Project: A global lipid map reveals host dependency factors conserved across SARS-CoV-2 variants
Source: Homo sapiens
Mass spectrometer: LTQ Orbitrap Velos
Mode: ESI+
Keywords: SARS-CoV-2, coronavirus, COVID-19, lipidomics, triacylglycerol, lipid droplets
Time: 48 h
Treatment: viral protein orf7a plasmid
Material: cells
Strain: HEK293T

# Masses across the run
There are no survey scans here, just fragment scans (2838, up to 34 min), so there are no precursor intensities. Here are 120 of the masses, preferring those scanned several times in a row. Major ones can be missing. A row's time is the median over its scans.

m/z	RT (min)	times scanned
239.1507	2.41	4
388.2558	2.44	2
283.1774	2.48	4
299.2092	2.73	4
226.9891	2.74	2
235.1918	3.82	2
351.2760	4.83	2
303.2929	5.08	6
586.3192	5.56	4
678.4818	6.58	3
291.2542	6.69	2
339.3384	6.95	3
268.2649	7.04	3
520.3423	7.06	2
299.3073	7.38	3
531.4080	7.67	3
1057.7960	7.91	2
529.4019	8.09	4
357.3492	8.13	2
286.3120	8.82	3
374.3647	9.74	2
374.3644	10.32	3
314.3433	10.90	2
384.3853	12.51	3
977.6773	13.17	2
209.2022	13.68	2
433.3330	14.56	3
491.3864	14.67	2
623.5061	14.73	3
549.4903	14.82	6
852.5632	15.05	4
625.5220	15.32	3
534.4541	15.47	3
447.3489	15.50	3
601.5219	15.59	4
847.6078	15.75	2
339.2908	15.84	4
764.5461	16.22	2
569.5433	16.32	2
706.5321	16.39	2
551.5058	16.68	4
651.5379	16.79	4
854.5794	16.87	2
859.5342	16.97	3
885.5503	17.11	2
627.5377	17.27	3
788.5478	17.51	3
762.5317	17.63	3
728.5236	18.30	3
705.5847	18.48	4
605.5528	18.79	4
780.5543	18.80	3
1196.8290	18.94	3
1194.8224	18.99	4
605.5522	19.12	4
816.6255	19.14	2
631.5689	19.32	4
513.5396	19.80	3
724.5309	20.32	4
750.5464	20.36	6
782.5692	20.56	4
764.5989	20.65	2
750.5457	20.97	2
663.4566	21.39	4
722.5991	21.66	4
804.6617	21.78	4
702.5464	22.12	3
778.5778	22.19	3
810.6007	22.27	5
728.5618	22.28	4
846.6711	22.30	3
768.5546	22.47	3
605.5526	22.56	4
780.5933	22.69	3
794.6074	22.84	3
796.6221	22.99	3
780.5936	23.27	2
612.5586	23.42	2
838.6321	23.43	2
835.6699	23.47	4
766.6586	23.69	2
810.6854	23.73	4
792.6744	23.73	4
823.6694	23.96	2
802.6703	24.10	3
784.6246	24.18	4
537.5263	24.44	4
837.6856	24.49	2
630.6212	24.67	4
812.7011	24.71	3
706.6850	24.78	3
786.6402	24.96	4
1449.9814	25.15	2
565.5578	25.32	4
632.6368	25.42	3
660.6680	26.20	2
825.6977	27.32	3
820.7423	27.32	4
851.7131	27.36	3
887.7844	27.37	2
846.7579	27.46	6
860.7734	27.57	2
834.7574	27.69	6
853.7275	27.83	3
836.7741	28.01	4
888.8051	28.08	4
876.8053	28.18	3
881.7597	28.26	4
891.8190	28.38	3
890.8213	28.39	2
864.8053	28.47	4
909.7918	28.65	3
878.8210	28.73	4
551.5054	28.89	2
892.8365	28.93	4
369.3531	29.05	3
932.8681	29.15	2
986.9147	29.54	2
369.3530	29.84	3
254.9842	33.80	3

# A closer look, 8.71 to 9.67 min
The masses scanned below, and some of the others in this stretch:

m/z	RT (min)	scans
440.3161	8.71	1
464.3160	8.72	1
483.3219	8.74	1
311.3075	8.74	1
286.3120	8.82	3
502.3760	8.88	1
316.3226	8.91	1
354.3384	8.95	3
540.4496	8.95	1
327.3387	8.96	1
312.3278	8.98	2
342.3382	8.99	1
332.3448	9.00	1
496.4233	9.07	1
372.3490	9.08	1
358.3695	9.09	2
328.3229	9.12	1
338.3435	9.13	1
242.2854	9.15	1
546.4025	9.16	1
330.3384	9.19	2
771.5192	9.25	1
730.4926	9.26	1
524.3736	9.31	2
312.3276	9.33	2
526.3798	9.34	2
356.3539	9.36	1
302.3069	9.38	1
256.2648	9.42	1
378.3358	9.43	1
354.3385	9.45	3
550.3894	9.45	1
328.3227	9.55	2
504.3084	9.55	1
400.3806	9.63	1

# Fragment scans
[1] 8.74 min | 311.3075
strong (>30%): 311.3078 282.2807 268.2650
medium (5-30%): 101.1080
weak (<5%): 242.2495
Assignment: Ion C19H39N2O+, likely [M+H]+ of C19H38N2O; structure open.
Annotated peaks:
m/z 101.1080 C5H13N2+
m/z 242.2495 C15H32NO+ (loss of C4H7N)
m/z 268.2650 C17H34NO+ (loss of C2H5N)
m/z 282.2807 C18H36NO+ (loss of CH3N)
m/z 311.3078 precursor

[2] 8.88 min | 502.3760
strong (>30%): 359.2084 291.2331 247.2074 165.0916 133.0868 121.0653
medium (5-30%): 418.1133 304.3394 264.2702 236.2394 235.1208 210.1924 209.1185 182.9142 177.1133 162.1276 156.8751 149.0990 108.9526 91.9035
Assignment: [M+NH4]+ of C27H48O7; a weak lead is CCCCCCCCCc1ccc(OCCOCCOCCOCCOCCOCCO)cc1 or something close to it. Class: Benzene and substituted derivatives.
Annotated peaks:
m/z 121.0653 C8H9O+
m/z 162.1276 C11H16N+
m/z 165.0916 C10H13O2+
m/z 209.1185 C12H17O3+
m/z 236.2394 C16H30N+
m/z 247.2074 C17H27O+
m/z 264.2702 C18H34N+
m/z 359.2084 C18H31O7+
Structure candidates for C27H48O7 [M+NH4]+, most likely first:
CCCCCCCCCc1ccc(OCCOCCOCCOCCOCCOCCO)cc1: 0.37
CCCCCCC(C)(C)c1ccc(OCCOCCOCCOCCOCCOCCO)cc1: 0.29
CCC(C)CCC(CC)c1ccc(OCCOCCOCCOCCOCCOCCO)cc1: 0.04
something else: 0.30

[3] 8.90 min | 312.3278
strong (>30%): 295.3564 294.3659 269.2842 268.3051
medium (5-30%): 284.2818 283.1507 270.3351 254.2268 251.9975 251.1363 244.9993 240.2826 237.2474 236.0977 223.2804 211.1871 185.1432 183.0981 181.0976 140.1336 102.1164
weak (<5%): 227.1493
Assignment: Tentative composition C20H42NO+. A better scan would help confirm this. Some main peaks are unassigned, so the spectrum may be mixed.

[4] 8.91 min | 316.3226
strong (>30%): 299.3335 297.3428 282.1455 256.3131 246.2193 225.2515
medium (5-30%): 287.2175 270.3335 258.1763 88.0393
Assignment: Tentative composition C19H42NO2+. Some main peaks are unassigned, so the spectrum may be mixed.

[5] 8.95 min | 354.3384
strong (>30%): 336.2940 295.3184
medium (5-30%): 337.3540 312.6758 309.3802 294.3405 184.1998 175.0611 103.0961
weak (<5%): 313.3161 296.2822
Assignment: Tentative composition C22H44NO2+. Some main peaks are unassigned, so the spectrum may be mixed.

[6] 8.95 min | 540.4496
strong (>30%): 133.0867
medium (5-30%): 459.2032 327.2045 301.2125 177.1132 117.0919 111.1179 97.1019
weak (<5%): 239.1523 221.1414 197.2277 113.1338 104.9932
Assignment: [M+NH4]+ of C28H58O8; a weak lead is CCCCCCCCCCCCCCOCCOCCOCCOCCOCCOCCOCCO or something close to it. Class: Organooxygen compounds.
Annotated peaks:
m/z 97.1019 C7H13+
m/z 111.1179 C8H15+
m/z 113.1338 C8H17+
m/z 117.0919 C6H13O2+
m/z 197.2277 C14H29+

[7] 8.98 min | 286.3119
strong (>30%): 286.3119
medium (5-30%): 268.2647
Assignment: Tentative composition C18H40NO+. A better scan would help confirm this.

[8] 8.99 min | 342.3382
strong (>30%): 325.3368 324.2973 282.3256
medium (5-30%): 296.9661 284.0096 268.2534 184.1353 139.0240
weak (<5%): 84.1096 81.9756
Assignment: Tentative composition C21H44NO2+. Some main peaks are unassigned, so the spectrum may be mixed.

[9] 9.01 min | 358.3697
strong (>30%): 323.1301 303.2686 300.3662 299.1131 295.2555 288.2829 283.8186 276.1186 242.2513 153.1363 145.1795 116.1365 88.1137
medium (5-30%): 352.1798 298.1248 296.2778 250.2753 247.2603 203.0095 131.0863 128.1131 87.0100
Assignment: Tentative composition C22H48NO2+.

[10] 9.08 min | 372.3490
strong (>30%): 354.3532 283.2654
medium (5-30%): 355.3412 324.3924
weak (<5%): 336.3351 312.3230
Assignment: Tentative composition C22H46NO3+. Some main peaks are unassigned, so the spectrum may be mixed.

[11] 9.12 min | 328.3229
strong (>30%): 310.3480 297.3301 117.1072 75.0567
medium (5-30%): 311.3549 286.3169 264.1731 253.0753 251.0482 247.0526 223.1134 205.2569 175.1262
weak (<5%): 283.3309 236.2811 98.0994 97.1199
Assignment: Tentative composition C20H42NO2+. Some main peaks are unassigned, so the spectrum may be mixed.

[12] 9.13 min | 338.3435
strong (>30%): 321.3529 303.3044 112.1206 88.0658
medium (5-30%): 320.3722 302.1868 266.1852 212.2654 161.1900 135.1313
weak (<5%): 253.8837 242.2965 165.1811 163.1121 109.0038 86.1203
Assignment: Tentative composition C22H44NO+. A better scan would help confirm this. Some main peaks are unassigned, so the spectrum may be mixed.

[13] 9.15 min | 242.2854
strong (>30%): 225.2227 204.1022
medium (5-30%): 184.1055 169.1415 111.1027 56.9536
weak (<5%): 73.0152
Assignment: Composition C16H36N+; not identified further. Some main peaks are unassigned, so the spectrum may be mixed.

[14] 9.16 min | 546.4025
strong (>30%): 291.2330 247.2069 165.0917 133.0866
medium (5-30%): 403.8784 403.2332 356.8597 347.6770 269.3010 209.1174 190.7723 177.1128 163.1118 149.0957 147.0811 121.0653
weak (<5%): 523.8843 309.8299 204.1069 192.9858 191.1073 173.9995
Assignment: [M+NH4]+ of C29H52O8; a weak lead is CCCCCCCCCc1ccc(OCCOCCOCCOCCOCCOCCOCCO)cc1 or something close to it.
Annotated peaks:
m/z 121.0653 C8H9O+
m/z 147.0811 C10H11O+
m/z 163.1118 C11H15O+
m/z 165.0917 C10H13O2+
m/z 191.1073 C12H15O2+
m/z 209.1174 C12H17O3+
m/z 247.2069 C17H27O+
m/z 291.2330 C19H31O2+
m/z 403.2332 C20H35O8+
Structure candidates for C29H52O8 [M+NH4]+, most likely first:
CCCCCCCCCc1ccc(OCCOCCOCCOCCOCCOCCOCCO)cc1: 0.21
CCCCCCC(C)(C)c1ccc(OCCOCCOCCOCCOCCOCCOCCO)cc1: 0.17
something else: 0.62

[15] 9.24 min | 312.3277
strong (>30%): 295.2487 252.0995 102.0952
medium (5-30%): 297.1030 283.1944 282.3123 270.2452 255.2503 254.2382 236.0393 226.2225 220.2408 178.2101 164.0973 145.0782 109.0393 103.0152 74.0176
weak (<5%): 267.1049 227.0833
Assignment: Composition C20H42NO+; not identified further. A better scan would help confirm this. Some main peaks are unassigned, so the spectrum may be mixed.

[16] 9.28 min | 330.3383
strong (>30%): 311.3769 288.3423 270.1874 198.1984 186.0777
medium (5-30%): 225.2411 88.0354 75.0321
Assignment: Tentative composition C20H44NO2+. Some main peaks are unassigned, so the spectrum may be mixed.

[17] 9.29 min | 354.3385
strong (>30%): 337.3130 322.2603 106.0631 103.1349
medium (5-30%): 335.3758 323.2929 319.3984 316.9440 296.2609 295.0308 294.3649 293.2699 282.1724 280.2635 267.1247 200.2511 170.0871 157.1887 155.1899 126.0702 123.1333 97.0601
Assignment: Composition C22H44NO2+; not identified further. Some main peaks are unassigned, so the spectrum may be mixed.

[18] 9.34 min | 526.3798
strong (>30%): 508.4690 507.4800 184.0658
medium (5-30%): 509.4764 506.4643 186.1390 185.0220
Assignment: Tentative composition C26H55NO7P+. The selected precursor is its M+2 isotope peak.

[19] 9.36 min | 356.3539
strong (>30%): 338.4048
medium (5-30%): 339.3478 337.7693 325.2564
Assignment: Composition C22H46NO2+; not identified further. Some main peaks are unassigned, so the spectrum may be mixed.

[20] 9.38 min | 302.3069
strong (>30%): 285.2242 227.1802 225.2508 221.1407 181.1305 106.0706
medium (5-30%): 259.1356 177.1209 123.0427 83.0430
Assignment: Tentative composition C18H40NO2+. Some main peaks are unassigned, so the spectrum may be mixed.

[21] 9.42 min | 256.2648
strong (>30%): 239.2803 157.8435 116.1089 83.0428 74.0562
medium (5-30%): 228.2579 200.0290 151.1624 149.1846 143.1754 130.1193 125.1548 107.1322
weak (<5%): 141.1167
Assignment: Tentative composition C16H34NO+. A better scan would help confirm this. Some main peaks are unassigned, so the spectrum may be mixed.

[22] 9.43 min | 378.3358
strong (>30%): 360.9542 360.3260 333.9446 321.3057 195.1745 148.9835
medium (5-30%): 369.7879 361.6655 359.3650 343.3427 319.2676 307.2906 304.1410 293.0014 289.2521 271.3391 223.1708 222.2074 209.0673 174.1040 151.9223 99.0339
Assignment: Composition C22H45NNaO2+; not identified further. Another ion of the same compound would help confirm this.

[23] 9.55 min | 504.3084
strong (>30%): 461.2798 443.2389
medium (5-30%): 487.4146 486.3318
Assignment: Composition C23H48NNaO7P+; not identified further. A better scan would help confirm this. Some main peaks are unassigned, so the spectrum may be mixed.

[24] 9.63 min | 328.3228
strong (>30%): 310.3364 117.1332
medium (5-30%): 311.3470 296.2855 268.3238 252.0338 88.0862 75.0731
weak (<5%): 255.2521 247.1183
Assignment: Tentative composition C20H42NO2+. Some main peaks are unassigned, so the spectrum may be mixed.

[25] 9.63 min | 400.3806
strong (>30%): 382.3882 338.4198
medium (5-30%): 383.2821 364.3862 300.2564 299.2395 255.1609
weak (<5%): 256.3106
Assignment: Tentative composition C24H50NO3+. Some main peaks are unassigned, so the spectrum may be mixed.

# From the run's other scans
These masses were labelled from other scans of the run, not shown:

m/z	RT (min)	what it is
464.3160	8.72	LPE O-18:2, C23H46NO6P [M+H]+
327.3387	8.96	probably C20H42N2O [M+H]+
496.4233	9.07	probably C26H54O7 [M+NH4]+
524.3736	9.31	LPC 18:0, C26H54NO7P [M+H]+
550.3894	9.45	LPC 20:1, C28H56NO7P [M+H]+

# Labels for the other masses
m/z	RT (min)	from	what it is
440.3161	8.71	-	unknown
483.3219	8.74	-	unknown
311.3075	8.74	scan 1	probably C19H38N2O [M+H]+
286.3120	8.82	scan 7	tentatively C18H40NO+
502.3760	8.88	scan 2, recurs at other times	tentatively CCCCCCCCCc1ccc(OCCOCCOCCOCCOCCOCCO)cc1 or an isomer, C27H48O7 [M+NH4]+, usually a lab contaminant (perhaps background, or a peak's tail)
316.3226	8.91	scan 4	tentatively C19H42NO2+ (the spectrum may be mixed)
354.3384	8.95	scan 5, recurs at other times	tentatively C22H44NO2+ (the spectrum may be mixed) (perhaps background, or a peak's tail)
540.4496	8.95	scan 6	tentatively CCCCCCCCCCCCCCOCCOCCOCCOCCOCCOCCOCCO or an isomer, C28H58O8 [M+NH4]+, usually a lab contaminant
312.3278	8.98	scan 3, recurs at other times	tentatively C20H42NO+ (the spectrum may be mixed) (perhaps background, or a peak's tail)
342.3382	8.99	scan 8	tentatively C21H44NO2+ (the spectrum may be mixed)
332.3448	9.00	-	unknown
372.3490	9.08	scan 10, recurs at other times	tentatively C22H46NO3+ (the spectrum may be mixed) (perhaps background, or a peak's tail)
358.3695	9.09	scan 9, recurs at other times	tentatively C22H48NO2+ (perhaps background, or a peak's tail)
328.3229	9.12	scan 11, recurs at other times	tentatively C20H42NO2+ (the spectrum may be mixed) (perhaps background, or a peak's tail)
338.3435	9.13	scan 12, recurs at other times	tentatively C22H44NO+ (the spectrum may be mixed) (perhaps background, or a peak's tail)
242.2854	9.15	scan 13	probably C16H36N+ (the spectrum may be mixed)
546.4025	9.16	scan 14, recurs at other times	tentatively CCCCCCCCCc1ccc(OCCOCCOCCOCCOCCOCCOCCO)cc1 or an isomer, C29H52O8 [M+NH4]+, usually a lab contaminant (perhaps background, or a peak's tail)
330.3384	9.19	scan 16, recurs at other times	tentatively C20H44NO2+ (the spectrum may be mixed) (perhaps background, or a peak's tail)
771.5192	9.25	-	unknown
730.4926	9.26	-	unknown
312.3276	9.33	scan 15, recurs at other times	probably C20H42NO+ (the spectrum may be mixed) (perhaps background, or a peak's tail)
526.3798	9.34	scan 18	perhaps an isotope peak of C26H55NO7P+
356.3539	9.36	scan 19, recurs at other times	probably C22H46NO2+ (the spectrum may be mixed) (perhaps background, or a peak's tail)
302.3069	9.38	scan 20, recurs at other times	tentatively C18H40NO2+ (the spectrum may be mixed) (perhaps background, or a peak's tail)
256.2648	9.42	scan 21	tentatively C16H34NO+ (the spectrum may be mixed)
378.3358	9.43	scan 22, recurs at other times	probably C22H45NNaO2+ (perhaps background, or a peak's tail)
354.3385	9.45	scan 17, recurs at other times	probably C22H44NO2+ (the spectrum may be mixed) (perhaps background, or a peak's tail)
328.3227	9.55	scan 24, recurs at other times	tentatively C20H42NO2+ (the spectrum may be mixed) (perhaps background, or a peak's tail)
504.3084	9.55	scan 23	probably C23H48NNaO7P+ (the spectrum may be mixed)
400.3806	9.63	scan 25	tentatively C24H50NO3+ (the spectrum may be mixed)